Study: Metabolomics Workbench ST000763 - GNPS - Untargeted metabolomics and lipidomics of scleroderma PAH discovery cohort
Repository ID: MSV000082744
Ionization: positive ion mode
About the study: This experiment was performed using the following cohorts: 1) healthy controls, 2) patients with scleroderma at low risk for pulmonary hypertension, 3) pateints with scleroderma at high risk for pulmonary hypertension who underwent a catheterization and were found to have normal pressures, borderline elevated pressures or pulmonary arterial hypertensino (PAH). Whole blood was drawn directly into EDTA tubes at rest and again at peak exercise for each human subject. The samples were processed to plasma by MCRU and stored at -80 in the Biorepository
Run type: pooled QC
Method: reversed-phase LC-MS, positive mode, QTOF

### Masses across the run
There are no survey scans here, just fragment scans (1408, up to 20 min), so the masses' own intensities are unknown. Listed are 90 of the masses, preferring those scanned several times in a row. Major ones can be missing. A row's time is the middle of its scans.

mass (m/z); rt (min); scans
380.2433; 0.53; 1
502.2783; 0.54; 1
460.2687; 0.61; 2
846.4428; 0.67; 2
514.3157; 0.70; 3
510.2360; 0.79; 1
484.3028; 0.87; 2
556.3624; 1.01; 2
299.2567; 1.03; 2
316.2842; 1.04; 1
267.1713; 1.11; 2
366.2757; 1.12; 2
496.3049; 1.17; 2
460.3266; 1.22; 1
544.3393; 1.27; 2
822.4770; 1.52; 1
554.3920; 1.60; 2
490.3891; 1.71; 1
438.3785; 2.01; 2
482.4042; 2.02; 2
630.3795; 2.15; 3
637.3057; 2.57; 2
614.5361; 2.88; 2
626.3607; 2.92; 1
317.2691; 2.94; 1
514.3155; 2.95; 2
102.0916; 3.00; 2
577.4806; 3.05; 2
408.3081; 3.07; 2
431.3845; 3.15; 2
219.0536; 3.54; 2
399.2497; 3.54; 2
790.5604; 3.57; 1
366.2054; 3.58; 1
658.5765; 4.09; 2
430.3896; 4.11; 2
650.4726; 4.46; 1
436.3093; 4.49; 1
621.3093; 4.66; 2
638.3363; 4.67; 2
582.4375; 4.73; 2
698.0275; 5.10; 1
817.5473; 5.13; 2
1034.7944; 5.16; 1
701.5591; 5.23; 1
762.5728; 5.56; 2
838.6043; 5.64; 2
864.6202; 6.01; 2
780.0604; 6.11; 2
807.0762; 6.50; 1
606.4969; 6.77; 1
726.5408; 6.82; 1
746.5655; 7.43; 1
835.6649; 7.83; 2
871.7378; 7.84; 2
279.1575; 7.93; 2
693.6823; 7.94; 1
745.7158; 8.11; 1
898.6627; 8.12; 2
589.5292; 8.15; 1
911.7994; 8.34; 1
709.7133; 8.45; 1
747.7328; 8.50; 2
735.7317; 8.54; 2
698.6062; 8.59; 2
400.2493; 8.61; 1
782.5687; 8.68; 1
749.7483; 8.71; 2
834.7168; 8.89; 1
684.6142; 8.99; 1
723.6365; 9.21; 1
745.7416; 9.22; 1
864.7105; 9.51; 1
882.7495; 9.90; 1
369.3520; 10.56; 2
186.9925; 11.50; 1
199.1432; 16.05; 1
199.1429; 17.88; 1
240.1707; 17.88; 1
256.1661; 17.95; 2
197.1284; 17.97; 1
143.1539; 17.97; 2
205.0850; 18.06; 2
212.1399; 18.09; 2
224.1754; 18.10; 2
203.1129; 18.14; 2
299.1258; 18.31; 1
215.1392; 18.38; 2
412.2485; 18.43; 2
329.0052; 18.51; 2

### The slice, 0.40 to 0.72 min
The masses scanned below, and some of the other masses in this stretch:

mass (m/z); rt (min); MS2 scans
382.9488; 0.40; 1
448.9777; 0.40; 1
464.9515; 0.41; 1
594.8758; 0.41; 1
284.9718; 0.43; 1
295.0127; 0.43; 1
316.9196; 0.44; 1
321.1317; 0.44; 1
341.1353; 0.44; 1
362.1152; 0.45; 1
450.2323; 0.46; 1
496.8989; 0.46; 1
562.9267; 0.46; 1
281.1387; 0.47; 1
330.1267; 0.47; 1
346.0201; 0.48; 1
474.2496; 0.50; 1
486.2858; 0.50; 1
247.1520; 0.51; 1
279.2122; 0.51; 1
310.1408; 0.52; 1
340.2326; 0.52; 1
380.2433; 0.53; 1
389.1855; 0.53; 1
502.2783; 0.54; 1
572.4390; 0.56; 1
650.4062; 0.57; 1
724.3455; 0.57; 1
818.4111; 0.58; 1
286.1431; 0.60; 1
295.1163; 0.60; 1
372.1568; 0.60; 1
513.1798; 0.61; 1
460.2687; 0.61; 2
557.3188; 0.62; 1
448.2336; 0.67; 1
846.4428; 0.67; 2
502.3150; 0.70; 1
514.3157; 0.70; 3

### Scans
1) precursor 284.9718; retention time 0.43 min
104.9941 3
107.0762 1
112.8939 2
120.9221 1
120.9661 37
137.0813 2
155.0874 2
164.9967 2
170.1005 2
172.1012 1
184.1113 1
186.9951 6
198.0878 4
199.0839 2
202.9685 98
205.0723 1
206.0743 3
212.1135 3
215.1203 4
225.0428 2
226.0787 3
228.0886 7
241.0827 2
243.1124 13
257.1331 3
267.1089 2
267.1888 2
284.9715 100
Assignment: Reads as salt cluster ion (C6H9O6Na3K+). (p = 0.97)

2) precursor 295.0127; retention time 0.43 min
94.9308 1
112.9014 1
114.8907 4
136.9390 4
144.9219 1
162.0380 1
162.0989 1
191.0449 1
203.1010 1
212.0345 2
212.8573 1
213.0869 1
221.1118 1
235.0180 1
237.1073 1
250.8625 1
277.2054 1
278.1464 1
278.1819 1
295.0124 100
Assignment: Reads as inorganic or metal-containing ion. A better scan would help confirm this. (p = 0.78)

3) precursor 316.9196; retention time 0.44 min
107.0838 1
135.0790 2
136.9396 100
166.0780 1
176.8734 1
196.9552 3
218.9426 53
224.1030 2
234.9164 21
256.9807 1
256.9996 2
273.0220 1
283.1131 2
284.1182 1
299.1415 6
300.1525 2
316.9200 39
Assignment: Reads as salt cluster ion (C4H9O8PNaK2+). (p = 0.97)

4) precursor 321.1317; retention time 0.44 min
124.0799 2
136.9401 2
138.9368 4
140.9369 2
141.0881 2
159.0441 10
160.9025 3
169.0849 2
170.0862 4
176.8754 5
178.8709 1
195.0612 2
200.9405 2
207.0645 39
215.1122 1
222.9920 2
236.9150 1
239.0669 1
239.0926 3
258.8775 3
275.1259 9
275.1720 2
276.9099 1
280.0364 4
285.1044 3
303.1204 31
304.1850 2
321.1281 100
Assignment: Precursor loses H2O to 303.1204, CH2O2 to 275.1259. Ranked ion formulas (unconfirmed): C17H21O6+ 0.87. If right, neutral C17H20O6, [M+H]+. If C17H21O6+: fragments: 303.1204 C17H19O5+, 275.1259 C16H19O4+, 239.0926 C12H15O5+, 207.0645 C11H11O4+, 169.0849 C9H13O3+, 159.0441 C10H7O2+. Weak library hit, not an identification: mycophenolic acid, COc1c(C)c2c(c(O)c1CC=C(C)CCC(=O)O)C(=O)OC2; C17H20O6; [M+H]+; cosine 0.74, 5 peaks.

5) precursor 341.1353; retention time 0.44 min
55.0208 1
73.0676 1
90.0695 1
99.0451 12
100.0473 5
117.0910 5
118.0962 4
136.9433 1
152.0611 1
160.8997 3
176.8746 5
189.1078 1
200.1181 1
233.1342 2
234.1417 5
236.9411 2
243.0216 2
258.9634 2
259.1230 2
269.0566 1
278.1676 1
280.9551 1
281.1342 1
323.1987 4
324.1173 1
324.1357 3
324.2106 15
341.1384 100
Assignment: By mass alone: 118.0962 C4H12N3O+, 99.0451 C5H7O2+.

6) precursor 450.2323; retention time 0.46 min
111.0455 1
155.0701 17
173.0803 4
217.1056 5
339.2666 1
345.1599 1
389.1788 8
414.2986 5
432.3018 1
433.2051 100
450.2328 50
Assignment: Likely 1,4,7,14,17,20-hexaoxacyclohexacosane-8,13,21,26-tetrone, O=C1CCCCC(=O)OCCOCCOC(=O)CCCCC(=O)OCCOCCO1 (C20H32O10, [M+NH4]+). (p = 0.74). Class: Carboxylic acids and derivatives.
Structure candidates for C20H32O10 [M+NH4]+, most likely first: 1,4,7,14,17,20-hexaoxacyclohexacosane-8,13,21,26-tetrone, O=C1CCCCC(=O)OCCOCCOC(=O)CCCCC(=O)OCCOCCO1 0.74 | not listed 0.26
Peaks: 155.0701: C8H11O3+ | 173.0803: C8H13O4+ | 217.1056: C10H17O5+ | 389.1788: C18H29O9+ loss of C2H7NO | 433.2051: C20H33O10+ loss of NH3 | 450.2328: C20H36NO10+ (precursor)

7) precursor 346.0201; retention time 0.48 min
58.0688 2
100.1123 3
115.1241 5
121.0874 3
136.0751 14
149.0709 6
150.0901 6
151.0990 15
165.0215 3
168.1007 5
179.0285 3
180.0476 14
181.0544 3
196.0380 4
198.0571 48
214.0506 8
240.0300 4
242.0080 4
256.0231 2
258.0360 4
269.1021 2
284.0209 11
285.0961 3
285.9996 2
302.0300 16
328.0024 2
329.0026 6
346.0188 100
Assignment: Reads as metal adduct ion. (p = 0.55)

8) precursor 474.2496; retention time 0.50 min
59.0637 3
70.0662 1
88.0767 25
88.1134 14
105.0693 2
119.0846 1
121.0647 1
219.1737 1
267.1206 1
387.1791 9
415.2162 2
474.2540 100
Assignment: By mass alone: 105.0693 C8H9+, 88.0767 C4H10NO+.

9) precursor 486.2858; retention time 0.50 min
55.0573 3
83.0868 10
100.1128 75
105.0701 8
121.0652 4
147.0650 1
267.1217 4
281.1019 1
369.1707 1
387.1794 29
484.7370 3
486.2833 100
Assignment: By mass alone: 105.0701 C8H9+, 100.1128 C6H14N+. Ranked ion formulas (unconfirmed): C28H40NO6+ 0.46.

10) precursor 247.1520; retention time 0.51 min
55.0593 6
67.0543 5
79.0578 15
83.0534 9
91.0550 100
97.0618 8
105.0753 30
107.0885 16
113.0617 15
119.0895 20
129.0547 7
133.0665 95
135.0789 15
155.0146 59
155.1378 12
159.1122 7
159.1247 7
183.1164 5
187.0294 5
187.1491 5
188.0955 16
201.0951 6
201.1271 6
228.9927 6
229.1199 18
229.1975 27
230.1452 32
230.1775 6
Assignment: Ion formula probably C12H23O5+. A better scan would help confirm this.

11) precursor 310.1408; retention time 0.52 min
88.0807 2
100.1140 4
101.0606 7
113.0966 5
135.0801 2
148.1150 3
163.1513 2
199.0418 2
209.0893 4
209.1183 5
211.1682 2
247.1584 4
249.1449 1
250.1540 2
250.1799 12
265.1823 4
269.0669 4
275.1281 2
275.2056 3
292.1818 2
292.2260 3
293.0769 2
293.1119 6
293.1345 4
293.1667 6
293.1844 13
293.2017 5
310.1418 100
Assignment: By mass alone: 113.0966 C7H13O+, 101.0606 C5H9O2+.

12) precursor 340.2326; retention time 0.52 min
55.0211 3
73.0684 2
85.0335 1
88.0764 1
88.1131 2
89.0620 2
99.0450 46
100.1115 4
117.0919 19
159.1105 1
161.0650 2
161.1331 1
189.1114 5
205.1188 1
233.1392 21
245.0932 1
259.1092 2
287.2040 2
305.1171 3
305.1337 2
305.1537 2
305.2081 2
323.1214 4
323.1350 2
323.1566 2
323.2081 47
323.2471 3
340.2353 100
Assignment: Likely formula C15H30O7 ([M+NH4]+, ion C15H34NO7+). (p = 0.88). Class: Carboxylic acids and derivatives.
Structure candidates for C15H30O7 [M+NH4]+, most likely first: CCOCCOCCOCCC(=O)OCCOCCOCC (in silico) 0.20 | not listed 0.80
Peaks: 99.0450: C5H7O2+ | 117.0919: C6H13O2+ | 323.2081: C15H31O7+ loss of NH3 | 340.2353: C15H34NO7+ (precursor)

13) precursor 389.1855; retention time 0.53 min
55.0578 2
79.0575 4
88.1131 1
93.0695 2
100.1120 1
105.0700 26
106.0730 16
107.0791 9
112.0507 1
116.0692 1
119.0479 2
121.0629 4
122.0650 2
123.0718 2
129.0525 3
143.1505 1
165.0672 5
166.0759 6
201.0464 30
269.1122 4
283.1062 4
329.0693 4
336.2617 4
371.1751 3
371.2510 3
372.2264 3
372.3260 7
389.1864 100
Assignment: By mass alone: 105.0700 C8H9+, 93.0695 C7H9+.

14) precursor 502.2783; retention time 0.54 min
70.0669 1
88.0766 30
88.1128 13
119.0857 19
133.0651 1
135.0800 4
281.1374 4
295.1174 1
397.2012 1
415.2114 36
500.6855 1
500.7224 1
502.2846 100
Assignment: By mass alone: 119.0857 C9H11+, 88.1128 C5H14N+, 88.0766 C4H10NO+. Ranked ion formulas (unconfirmed): C28H40NO7+ 0.37.

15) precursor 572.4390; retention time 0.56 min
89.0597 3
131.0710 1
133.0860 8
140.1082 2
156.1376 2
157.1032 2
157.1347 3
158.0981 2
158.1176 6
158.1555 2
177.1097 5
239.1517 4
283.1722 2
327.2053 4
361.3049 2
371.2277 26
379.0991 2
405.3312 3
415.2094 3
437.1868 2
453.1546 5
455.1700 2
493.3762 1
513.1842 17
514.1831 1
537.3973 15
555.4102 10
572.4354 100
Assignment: Precursor loses NH3 to 555.4102. By mass alone: 131.0710 C6H11O3+, 89.0597 C4H9O2+.

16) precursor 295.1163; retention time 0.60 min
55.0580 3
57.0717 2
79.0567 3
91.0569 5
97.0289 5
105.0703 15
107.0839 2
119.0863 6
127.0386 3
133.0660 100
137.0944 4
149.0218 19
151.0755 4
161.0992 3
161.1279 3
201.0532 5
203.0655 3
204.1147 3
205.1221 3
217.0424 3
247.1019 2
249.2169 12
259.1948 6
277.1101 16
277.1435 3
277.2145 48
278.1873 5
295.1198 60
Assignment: Ion formula probably C15H19O6+. A better scan would help confirm this.

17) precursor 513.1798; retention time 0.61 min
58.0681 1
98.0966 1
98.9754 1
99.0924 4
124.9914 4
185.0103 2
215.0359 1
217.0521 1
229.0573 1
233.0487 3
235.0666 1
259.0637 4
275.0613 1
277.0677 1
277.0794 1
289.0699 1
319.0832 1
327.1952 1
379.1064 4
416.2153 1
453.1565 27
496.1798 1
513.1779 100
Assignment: Precursor loses C2H4O2 to 453.1565. By mass alone: 99.0924 C5H11N2+.

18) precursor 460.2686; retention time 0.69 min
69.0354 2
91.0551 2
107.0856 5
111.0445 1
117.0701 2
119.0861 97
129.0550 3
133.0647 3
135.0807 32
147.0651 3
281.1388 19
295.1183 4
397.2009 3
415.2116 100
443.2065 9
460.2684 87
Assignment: Ion formula probably C26H38NO6+. (p = 0.59).
Peaks: 107.0856: C8H11+ | 119.0861: C9H11+ | 135.0807: C9H11O+ | 281.1388: C15H21O5+ | 415.2116: C24H31O6+ loss of C2H7N | 460.2684: C26H38NO6+ (precursor)

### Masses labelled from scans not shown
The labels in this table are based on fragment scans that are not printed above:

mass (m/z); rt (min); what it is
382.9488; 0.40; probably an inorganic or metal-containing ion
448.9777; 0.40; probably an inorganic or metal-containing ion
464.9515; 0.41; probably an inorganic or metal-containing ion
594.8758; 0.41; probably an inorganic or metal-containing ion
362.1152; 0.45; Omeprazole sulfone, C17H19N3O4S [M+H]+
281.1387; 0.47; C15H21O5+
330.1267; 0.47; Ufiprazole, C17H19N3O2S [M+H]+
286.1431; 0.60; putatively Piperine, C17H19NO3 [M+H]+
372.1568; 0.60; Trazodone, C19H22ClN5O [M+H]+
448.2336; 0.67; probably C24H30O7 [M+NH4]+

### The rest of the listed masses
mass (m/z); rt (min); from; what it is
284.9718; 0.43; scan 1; probably a salt cluster ion
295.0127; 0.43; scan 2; probably an inorganic or metal-containing ion
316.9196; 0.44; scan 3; probably a salt cluster ion
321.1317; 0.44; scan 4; unlabelled
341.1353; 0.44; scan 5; unlabelled
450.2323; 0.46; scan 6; likely 1,4,7,14,17,20-hexaoxacyclohexacosane-8,13,21,26-tetrone, C20H32O10 [M+NH4]+, usually a lab contaminant
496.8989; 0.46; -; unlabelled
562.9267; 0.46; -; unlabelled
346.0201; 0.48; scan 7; probably a metal adduct ion
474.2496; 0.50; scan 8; unlabelled
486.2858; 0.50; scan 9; unlabelled
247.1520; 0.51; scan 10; tentatively C12H23O5+
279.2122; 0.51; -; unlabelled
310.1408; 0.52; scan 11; unlabelled
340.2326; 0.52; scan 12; probably C15H30O7 [M+NH4]+
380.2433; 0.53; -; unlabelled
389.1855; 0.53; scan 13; unlabelled
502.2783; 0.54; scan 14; unlabelled
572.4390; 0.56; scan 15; unlabelled
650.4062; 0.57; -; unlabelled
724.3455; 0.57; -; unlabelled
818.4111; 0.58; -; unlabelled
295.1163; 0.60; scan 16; tentatively C15H19O6+
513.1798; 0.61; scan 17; unlabelled
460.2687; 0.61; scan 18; tentatively C26H38NO6+
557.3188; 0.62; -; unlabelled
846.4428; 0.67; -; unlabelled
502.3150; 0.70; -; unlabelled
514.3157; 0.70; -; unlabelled